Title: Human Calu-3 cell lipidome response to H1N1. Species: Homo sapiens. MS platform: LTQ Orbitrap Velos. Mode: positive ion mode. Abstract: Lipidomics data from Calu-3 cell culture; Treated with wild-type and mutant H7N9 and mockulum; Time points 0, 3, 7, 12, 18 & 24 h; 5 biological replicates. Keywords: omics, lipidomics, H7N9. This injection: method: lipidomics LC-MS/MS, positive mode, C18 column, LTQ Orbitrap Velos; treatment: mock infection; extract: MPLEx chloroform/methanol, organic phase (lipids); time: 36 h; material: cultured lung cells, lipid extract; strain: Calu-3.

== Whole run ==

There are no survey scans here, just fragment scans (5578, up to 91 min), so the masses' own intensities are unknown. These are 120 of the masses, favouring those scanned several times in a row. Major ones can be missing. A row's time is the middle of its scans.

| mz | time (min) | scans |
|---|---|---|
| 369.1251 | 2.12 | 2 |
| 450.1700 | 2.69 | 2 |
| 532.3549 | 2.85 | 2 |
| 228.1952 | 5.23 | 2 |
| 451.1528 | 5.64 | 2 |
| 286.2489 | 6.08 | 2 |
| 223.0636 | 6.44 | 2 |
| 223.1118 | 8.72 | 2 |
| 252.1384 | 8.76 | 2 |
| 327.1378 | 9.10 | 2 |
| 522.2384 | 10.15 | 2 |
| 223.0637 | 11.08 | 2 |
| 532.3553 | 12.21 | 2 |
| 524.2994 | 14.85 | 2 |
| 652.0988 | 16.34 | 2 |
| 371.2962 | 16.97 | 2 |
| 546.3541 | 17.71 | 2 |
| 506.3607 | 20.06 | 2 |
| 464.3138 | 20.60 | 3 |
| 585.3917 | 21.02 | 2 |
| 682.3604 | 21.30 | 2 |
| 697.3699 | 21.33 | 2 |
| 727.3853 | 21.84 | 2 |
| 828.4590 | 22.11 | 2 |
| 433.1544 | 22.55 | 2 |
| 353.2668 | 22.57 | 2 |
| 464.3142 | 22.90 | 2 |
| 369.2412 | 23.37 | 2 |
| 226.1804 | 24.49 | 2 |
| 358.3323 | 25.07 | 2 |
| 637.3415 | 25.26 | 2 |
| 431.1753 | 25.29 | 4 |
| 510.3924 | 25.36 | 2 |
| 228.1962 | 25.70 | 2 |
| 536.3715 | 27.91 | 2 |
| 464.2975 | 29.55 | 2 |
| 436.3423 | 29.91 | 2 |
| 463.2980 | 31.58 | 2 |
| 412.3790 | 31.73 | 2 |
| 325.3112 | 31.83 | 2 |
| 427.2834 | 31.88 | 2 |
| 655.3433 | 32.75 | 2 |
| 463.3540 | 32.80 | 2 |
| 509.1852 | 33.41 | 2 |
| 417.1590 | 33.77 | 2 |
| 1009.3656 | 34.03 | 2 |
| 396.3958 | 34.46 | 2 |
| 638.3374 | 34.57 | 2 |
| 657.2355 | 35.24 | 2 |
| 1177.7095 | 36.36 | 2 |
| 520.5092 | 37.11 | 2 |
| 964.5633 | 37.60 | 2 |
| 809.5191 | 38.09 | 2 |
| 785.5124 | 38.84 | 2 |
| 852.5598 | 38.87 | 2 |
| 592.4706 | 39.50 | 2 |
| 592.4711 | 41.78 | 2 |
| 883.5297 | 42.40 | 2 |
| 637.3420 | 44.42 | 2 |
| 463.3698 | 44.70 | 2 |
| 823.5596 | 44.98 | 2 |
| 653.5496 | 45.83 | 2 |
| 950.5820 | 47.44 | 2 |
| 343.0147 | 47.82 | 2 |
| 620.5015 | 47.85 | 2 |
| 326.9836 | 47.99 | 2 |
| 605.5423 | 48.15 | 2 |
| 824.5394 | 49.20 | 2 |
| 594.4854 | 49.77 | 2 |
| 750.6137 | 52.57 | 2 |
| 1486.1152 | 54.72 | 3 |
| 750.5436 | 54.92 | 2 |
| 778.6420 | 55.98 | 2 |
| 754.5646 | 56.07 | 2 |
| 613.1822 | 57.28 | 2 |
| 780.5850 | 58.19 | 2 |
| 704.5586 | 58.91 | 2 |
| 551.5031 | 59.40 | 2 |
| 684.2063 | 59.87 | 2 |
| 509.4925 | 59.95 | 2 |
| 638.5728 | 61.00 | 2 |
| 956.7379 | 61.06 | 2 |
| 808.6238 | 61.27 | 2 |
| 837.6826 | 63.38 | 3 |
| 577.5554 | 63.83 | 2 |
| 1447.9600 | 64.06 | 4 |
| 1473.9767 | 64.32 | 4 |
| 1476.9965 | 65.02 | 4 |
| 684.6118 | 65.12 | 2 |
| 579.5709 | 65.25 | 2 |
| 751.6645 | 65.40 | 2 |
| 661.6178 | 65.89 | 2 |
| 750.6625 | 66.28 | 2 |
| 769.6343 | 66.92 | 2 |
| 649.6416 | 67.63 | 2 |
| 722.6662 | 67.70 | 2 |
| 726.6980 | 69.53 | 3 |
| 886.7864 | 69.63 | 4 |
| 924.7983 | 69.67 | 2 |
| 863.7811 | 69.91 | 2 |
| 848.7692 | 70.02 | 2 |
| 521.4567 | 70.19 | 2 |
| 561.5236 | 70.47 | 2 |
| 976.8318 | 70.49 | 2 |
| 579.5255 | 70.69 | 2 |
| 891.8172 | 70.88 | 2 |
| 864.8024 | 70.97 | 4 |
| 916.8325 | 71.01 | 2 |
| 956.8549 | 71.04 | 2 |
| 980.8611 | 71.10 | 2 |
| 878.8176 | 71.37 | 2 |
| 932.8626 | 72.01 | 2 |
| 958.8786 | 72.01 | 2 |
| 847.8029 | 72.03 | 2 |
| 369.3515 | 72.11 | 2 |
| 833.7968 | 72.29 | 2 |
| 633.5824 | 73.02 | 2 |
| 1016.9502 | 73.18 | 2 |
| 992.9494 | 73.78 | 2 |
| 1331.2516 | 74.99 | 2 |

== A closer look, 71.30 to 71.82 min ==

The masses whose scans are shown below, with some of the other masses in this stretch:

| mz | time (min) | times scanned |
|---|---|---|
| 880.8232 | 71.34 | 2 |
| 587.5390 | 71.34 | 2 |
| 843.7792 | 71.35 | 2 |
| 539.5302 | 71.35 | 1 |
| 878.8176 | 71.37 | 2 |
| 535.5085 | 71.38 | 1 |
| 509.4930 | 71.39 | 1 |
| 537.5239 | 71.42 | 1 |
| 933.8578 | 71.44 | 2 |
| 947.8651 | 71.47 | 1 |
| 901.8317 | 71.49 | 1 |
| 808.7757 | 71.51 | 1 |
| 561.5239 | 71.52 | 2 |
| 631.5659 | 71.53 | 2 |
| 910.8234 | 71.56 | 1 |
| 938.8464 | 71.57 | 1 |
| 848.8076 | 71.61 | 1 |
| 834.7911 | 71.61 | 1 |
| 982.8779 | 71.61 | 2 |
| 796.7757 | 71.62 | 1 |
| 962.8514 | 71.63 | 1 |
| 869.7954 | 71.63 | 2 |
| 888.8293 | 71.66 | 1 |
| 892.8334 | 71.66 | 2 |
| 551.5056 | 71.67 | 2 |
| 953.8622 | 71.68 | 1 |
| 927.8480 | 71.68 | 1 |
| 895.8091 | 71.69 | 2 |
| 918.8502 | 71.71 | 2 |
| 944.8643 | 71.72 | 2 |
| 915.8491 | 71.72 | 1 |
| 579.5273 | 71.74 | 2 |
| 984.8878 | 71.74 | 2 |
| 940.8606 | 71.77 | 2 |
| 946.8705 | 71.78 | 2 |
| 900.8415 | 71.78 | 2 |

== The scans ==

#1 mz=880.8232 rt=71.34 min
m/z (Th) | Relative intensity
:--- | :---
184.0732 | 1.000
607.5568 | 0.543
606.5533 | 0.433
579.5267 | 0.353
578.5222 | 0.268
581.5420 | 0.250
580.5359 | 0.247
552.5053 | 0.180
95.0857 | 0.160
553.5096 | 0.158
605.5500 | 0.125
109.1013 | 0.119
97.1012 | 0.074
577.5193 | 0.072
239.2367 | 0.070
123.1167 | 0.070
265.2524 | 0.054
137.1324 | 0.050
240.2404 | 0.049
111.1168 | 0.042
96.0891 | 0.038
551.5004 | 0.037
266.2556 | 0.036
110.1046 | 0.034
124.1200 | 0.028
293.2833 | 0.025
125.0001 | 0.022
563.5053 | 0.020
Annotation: Small ions: 123.1167 C9H15+, 109.1013 C8H13+, 97.1012 C7H13+, 95.0857 C7H11+.

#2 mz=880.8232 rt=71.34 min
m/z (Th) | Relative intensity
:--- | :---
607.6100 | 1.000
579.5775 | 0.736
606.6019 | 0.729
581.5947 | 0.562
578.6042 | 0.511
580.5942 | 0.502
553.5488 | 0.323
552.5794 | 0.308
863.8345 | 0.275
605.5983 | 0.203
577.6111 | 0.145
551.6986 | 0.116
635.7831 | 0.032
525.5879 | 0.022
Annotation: Tentative composition C55H108NO6+. The selected precursor is its M+2 isotope peak.

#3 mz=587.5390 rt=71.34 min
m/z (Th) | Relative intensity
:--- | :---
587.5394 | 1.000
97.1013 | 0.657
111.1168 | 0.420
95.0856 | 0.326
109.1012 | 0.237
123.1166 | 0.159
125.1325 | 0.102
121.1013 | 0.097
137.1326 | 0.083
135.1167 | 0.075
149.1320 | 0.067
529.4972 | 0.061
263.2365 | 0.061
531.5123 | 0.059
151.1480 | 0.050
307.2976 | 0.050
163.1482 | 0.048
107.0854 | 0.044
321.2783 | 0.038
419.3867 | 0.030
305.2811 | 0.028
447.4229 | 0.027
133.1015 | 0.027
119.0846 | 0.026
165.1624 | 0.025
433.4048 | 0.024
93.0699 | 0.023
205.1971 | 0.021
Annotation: Small ions: 123.1166 C9H15+, 111.1168 C8H15+, 109.1012 C8H13+, 97.1013 C7H13+, 95.0856 C7H11+. Tentative formulas, best first: C39H71O3+, score 0.80. Top candidate: [M+H]+ of C39H70O3.

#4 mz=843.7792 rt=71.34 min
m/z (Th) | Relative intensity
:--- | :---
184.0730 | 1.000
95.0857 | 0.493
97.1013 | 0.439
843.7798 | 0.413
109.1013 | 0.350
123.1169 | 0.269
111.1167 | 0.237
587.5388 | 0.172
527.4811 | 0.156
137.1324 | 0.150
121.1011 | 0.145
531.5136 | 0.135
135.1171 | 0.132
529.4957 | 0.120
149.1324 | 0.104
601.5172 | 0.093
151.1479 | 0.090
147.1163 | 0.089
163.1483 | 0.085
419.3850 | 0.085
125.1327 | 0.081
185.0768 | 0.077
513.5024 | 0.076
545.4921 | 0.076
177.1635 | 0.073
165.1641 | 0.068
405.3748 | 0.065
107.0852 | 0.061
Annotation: Small ions: 123.1169 C9H15+, 111.1167 C8H15+, 109.1013 C8H13+, 97.1013 C7H13+, 95.0857 C7H11+.

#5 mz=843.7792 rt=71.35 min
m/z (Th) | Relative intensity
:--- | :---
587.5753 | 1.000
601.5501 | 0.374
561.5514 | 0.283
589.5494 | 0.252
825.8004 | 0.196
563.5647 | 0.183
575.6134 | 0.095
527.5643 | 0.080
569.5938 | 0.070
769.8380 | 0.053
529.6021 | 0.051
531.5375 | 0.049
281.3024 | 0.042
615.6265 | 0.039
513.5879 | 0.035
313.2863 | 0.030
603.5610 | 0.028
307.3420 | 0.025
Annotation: Tentative composition C55H103O5+. A better scan would help confirm this.

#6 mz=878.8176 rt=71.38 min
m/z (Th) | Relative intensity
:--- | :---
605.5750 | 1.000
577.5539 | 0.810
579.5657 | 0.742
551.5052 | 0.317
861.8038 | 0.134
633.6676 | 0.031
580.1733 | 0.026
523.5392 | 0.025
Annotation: Tentative composition C55H108NO6+. Estimated probability 0.79.

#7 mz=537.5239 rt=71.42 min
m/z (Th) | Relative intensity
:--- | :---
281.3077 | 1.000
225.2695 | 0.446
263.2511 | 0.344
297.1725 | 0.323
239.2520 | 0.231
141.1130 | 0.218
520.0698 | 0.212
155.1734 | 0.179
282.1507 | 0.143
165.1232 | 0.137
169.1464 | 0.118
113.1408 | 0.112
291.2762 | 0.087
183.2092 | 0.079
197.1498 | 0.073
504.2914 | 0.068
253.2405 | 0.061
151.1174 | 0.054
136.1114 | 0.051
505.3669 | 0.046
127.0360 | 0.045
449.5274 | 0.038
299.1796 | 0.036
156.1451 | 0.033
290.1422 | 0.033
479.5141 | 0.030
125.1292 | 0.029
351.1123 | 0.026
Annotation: Small ions: 165.1232 C6H17N2O3+, 141.1130 C6H13N4+, 136.1114 C9H14N+.

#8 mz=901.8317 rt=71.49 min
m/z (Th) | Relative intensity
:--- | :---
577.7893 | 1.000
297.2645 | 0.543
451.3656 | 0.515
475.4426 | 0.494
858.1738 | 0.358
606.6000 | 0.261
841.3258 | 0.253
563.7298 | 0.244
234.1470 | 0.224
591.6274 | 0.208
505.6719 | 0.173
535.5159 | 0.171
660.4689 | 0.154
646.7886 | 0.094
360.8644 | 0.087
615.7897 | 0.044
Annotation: Tentative composition C57H109N2O5+. Another ion of the same compound would help confirm this.

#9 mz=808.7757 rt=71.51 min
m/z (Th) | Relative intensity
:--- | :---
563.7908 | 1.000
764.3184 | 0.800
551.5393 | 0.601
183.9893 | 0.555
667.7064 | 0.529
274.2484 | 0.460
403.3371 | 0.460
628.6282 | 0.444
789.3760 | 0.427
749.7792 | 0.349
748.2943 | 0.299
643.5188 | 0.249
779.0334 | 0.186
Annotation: Tentative composition C51H102NO5+.

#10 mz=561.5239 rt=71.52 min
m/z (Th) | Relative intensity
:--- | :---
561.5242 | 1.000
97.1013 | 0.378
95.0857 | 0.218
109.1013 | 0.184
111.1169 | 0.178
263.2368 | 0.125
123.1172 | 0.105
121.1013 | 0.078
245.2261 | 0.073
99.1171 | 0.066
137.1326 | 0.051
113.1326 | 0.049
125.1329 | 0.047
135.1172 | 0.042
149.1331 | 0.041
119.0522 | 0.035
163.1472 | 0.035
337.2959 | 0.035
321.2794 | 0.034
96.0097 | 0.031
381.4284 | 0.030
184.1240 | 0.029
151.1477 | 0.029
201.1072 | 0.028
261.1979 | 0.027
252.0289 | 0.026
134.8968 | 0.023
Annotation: Tentative composition C37H69O3+. Another ion of the same compound would help confirm this. Estimated probability 0.55.

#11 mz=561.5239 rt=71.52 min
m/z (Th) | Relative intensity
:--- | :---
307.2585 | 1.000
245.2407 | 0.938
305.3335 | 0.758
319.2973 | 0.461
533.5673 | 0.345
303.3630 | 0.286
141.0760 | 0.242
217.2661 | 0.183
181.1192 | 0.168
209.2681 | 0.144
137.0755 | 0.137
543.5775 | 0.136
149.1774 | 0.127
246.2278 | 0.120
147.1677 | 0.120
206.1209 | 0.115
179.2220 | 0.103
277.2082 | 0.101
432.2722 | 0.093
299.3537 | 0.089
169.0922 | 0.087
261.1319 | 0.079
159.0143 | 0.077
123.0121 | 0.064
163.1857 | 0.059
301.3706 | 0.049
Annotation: Tentative composition C37H69O3+. Another ion of the same compound would help confirm this. Much of the strong signal is not assigned to this ion.

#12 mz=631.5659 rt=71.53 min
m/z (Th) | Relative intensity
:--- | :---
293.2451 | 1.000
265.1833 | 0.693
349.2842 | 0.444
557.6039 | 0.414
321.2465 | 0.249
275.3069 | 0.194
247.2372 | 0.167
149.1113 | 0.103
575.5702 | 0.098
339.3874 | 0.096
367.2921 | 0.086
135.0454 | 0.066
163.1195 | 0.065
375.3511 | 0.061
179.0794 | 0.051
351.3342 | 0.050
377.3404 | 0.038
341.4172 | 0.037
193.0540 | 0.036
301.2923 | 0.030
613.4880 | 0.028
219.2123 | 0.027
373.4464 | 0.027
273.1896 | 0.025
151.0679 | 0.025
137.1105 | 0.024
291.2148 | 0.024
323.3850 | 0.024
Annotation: Ion formula C41H75O4+; adduct and structure open. A better scan would help confirm this.

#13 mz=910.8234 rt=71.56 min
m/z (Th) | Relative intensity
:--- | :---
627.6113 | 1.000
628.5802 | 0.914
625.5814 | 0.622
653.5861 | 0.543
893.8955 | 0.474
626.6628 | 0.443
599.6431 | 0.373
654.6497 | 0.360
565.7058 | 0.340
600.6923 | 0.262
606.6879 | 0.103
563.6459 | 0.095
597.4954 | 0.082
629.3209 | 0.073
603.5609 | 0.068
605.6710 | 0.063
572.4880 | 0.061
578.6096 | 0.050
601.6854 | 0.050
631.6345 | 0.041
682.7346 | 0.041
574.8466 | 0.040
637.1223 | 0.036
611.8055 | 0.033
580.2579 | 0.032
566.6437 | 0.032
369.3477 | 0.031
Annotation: Tentative composition C59H108NO5+. A better scan would help confirm this. Estimated probability 0.70.

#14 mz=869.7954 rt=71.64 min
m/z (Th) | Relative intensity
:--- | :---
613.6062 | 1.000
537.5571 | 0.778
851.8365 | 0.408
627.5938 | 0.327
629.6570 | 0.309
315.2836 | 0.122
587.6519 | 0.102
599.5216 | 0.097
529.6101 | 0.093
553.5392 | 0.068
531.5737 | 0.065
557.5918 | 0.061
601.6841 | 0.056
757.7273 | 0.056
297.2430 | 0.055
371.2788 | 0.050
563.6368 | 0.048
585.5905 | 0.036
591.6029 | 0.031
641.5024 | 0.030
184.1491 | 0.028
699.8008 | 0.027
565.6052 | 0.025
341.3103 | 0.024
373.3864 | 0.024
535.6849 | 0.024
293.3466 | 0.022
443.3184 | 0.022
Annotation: Ion formula C57H105O5+; adduct and structure open. A better scan would help confirm this.

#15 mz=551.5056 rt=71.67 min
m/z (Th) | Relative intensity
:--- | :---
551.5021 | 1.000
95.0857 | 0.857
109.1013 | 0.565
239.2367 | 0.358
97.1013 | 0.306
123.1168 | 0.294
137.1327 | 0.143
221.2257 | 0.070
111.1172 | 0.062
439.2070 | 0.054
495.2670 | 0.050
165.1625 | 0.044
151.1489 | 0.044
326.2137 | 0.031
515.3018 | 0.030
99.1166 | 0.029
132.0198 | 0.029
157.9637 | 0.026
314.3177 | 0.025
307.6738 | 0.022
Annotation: Ion formula C35H67O4+; adduct and structure open. Estimated probability 1.00. Likely class: Glycerolipids.

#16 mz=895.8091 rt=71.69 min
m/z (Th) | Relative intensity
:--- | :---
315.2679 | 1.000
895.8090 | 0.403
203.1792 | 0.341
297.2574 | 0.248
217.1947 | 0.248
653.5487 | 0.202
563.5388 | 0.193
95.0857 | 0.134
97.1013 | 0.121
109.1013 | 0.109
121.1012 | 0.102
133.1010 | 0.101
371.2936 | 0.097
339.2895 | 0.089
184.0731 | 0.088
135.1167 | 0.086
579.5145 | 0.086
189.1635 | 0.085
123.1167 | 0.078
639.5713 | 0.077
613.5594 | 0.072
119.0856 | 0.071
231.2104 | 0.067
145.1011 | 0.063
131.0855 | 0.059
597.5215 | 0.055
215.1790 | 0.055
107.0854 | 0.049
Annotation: Tentative composition C54H107N2O7+. Another ion of the same compound would help confirm this. Estimated probability 0.64.

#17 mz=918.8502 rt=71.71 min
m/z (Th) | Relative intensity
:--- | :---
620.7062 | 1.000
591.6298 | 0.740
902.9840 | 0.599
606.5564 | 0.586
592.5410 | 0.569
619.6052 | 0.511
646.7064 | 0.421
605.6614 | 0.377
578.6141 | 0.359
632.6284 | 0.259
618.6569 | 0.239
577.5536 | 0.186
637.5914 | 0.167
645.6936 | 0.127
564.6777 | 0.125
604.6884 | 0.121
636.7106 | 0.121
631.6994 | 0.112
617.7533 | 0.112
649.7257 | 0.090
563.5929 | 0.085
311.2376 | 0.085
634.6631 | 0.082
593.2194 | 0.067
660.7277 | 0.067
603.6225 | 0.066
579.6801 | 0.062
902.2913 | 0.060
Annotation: Ion formula C58H112NO6+; adduct and structure open. Estimated probability 0.96.

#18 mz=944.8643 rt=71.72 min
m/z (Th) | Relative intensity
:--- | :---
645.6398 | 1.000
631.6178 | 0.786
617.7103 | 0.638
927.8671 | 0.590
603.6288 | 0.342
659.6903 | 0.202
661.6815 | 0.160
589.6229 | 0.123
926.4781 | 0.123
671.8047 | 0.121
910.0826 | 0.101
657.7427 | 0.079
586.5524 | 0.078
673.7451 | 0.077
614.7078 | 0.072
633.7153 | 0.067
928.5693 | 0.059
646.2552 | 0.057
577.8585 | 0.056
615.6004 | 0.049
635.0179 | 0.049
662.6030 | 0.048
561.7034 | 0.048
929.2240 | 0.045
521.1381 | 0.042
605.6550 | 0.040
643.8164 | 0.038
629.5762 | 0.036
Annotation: Tentative composition C60H114NO6+.

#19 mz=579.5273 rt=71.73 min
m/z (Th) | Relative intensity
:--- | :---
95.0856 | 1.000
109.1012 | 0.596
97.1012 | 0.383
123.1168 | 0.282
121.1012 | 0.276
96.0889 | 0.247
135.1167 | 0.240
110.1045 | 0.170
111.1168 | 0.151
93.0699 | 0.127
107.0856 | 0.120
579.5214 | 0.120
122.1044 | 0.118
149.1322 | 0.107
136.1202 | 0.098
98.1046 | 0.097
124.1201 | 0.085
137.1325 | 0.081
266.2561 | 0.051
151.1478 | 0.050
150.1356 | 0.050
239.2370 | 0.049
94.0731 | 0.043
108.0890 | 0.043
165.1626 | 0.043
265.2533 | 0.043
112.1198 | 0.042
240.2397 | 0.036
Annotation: Small ions: 123.1168 C9H15+, 121.1012 C9H13+, 109.1012 C8H13+, 97.1012 C7H13+, 95.0856 C7H11+. Tentative formulas, best first: C37H72O2P+, score 0.82. Top candidate: [M+H]+ of C37H71O2P.

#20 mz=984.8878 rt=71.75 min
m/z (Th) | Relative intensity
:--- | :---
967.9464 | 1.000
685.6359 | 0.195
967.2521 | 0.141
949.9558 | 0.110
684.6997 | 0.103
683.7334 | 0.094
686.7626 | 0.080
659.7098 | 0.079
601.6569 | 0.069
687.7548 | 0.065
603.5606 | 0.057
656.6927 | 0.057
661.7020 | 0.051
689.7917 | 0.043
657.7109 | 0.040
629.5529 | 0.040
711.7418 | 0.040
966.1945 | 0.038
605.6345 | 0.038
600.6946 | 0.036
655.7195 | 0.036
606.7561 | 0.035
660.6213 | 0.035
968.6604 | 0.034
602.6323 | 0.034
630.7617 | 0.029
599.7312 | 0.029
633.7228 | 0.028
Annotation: Tentative composition C63H116NO6+. The selected precursor is its M+2 isotope peak.

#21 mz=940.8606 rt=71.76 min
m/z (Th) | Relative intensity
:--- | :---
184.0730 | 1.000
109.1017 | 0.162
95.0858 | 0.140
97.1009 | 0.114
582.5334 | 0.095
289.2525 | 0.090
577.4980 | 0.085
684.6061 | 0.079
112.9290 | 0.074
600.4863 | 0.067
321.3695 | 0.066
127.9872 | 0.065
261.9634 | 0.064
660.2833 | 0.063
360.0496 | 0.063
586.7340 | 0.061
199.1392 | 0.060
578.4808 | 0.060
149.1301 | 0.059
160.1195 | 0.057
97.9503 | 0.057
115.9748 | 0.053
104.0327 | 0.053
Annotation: Small ions: 109.1017 C8H13+, 97.1009 C7H13+, 95.0858 C7H11+.

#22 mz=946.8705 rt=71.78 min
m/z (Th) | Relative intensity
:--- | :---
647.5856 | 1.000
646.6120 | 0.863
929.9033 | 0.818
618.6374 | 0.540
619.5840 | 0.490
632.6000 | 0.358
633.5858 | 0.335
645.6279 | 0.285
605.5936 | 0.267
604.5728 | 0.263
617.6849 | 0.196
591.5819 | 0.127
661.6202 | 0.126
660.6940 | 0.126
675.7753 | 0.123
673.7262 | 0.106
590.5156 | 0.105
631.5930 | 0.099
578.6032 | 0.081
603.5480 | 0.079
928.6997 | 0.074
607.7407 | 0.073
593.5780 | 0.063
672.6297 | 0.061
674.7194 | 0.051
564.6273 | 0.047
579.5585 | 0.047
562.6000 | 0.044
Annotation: Tentative composition C60H114NO6+. The selected precursor is its M+2 isotope peak.

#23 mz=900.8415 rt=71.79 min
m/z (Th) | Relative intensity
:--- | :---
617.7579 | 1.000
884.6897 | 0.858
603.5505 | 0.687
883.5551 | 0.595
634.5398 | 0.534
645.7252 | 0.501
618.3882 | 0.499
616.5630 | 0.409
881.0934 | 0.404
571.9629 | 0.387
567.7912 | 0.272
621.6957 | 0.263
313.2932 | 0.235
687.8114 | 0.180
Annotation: Tentative composition C58H110NO5+. Another ion of the same compound would help confirm this.

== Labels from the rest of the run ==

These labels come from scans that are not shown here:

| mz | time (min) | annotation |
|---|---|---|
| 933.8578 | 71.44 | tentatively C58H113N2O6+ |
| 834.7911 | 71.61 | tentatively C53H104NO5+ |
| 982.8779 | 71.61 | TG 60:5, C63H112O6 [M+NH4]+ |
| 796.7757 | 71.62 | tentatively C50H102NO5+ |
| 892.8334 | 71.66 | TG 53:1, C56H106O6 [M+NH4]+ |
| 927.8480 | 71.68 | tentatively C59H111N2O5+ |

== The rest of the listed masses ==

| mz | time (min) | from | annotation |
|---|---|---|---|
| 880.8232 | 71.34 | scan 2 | perhaps an isotope peak of C55H108NO6+ |
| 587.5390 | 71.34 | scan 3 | no label |
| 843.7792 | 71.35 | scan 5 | tentatively C55H103O5+ |
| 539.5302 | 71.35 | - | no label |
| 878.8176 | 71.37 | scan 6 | tentatively C55H108NO6+ |
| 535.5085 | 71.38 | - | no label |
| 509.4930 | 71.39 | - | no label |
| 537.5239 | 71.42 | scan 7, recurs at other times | no label (perhaps background, or a peak's tail) |
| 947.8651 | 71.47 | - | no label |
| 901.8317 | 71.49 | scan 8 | tentatively C57H109N2O5+ |
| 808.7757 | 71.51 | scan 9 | tentatively C51H102NO5+ |
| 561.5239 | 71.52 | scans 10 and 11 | tentatively C37H69O3+ |
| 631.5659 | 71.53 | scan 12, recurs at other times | probably C41H75O4+ (perhaps background, or a peak's tail) |
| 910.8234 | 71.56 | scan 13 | tentatively C59H108NO5+ |
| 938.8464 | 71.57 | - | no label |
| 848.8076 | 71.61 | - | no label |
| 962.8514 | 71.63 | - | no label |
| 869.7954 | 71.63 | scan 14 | probably C57H105O5+ |
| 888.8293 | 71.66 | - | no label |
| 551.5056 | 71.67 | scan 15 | C35H67O4+ |
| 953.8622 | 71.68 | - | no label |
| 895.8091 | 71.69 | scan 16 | tentatively C54H107N2O7+ |
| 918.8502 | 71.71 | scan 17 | C58H112NO6+ |
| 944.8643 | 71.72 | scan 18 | tentatively C60H114NO6+ |
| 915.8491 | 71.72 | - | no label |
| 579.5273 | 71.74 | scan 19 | no label |
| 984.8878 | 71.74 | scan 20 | perhaps an isotope peak of C63H116NO6+ |
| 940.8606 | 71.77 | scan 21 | no label |
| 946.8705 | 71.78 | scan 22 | perhaps an isotope peak of C60H114NO6+ |
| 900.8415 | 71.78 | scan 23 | tentatively C58H110NO5+ |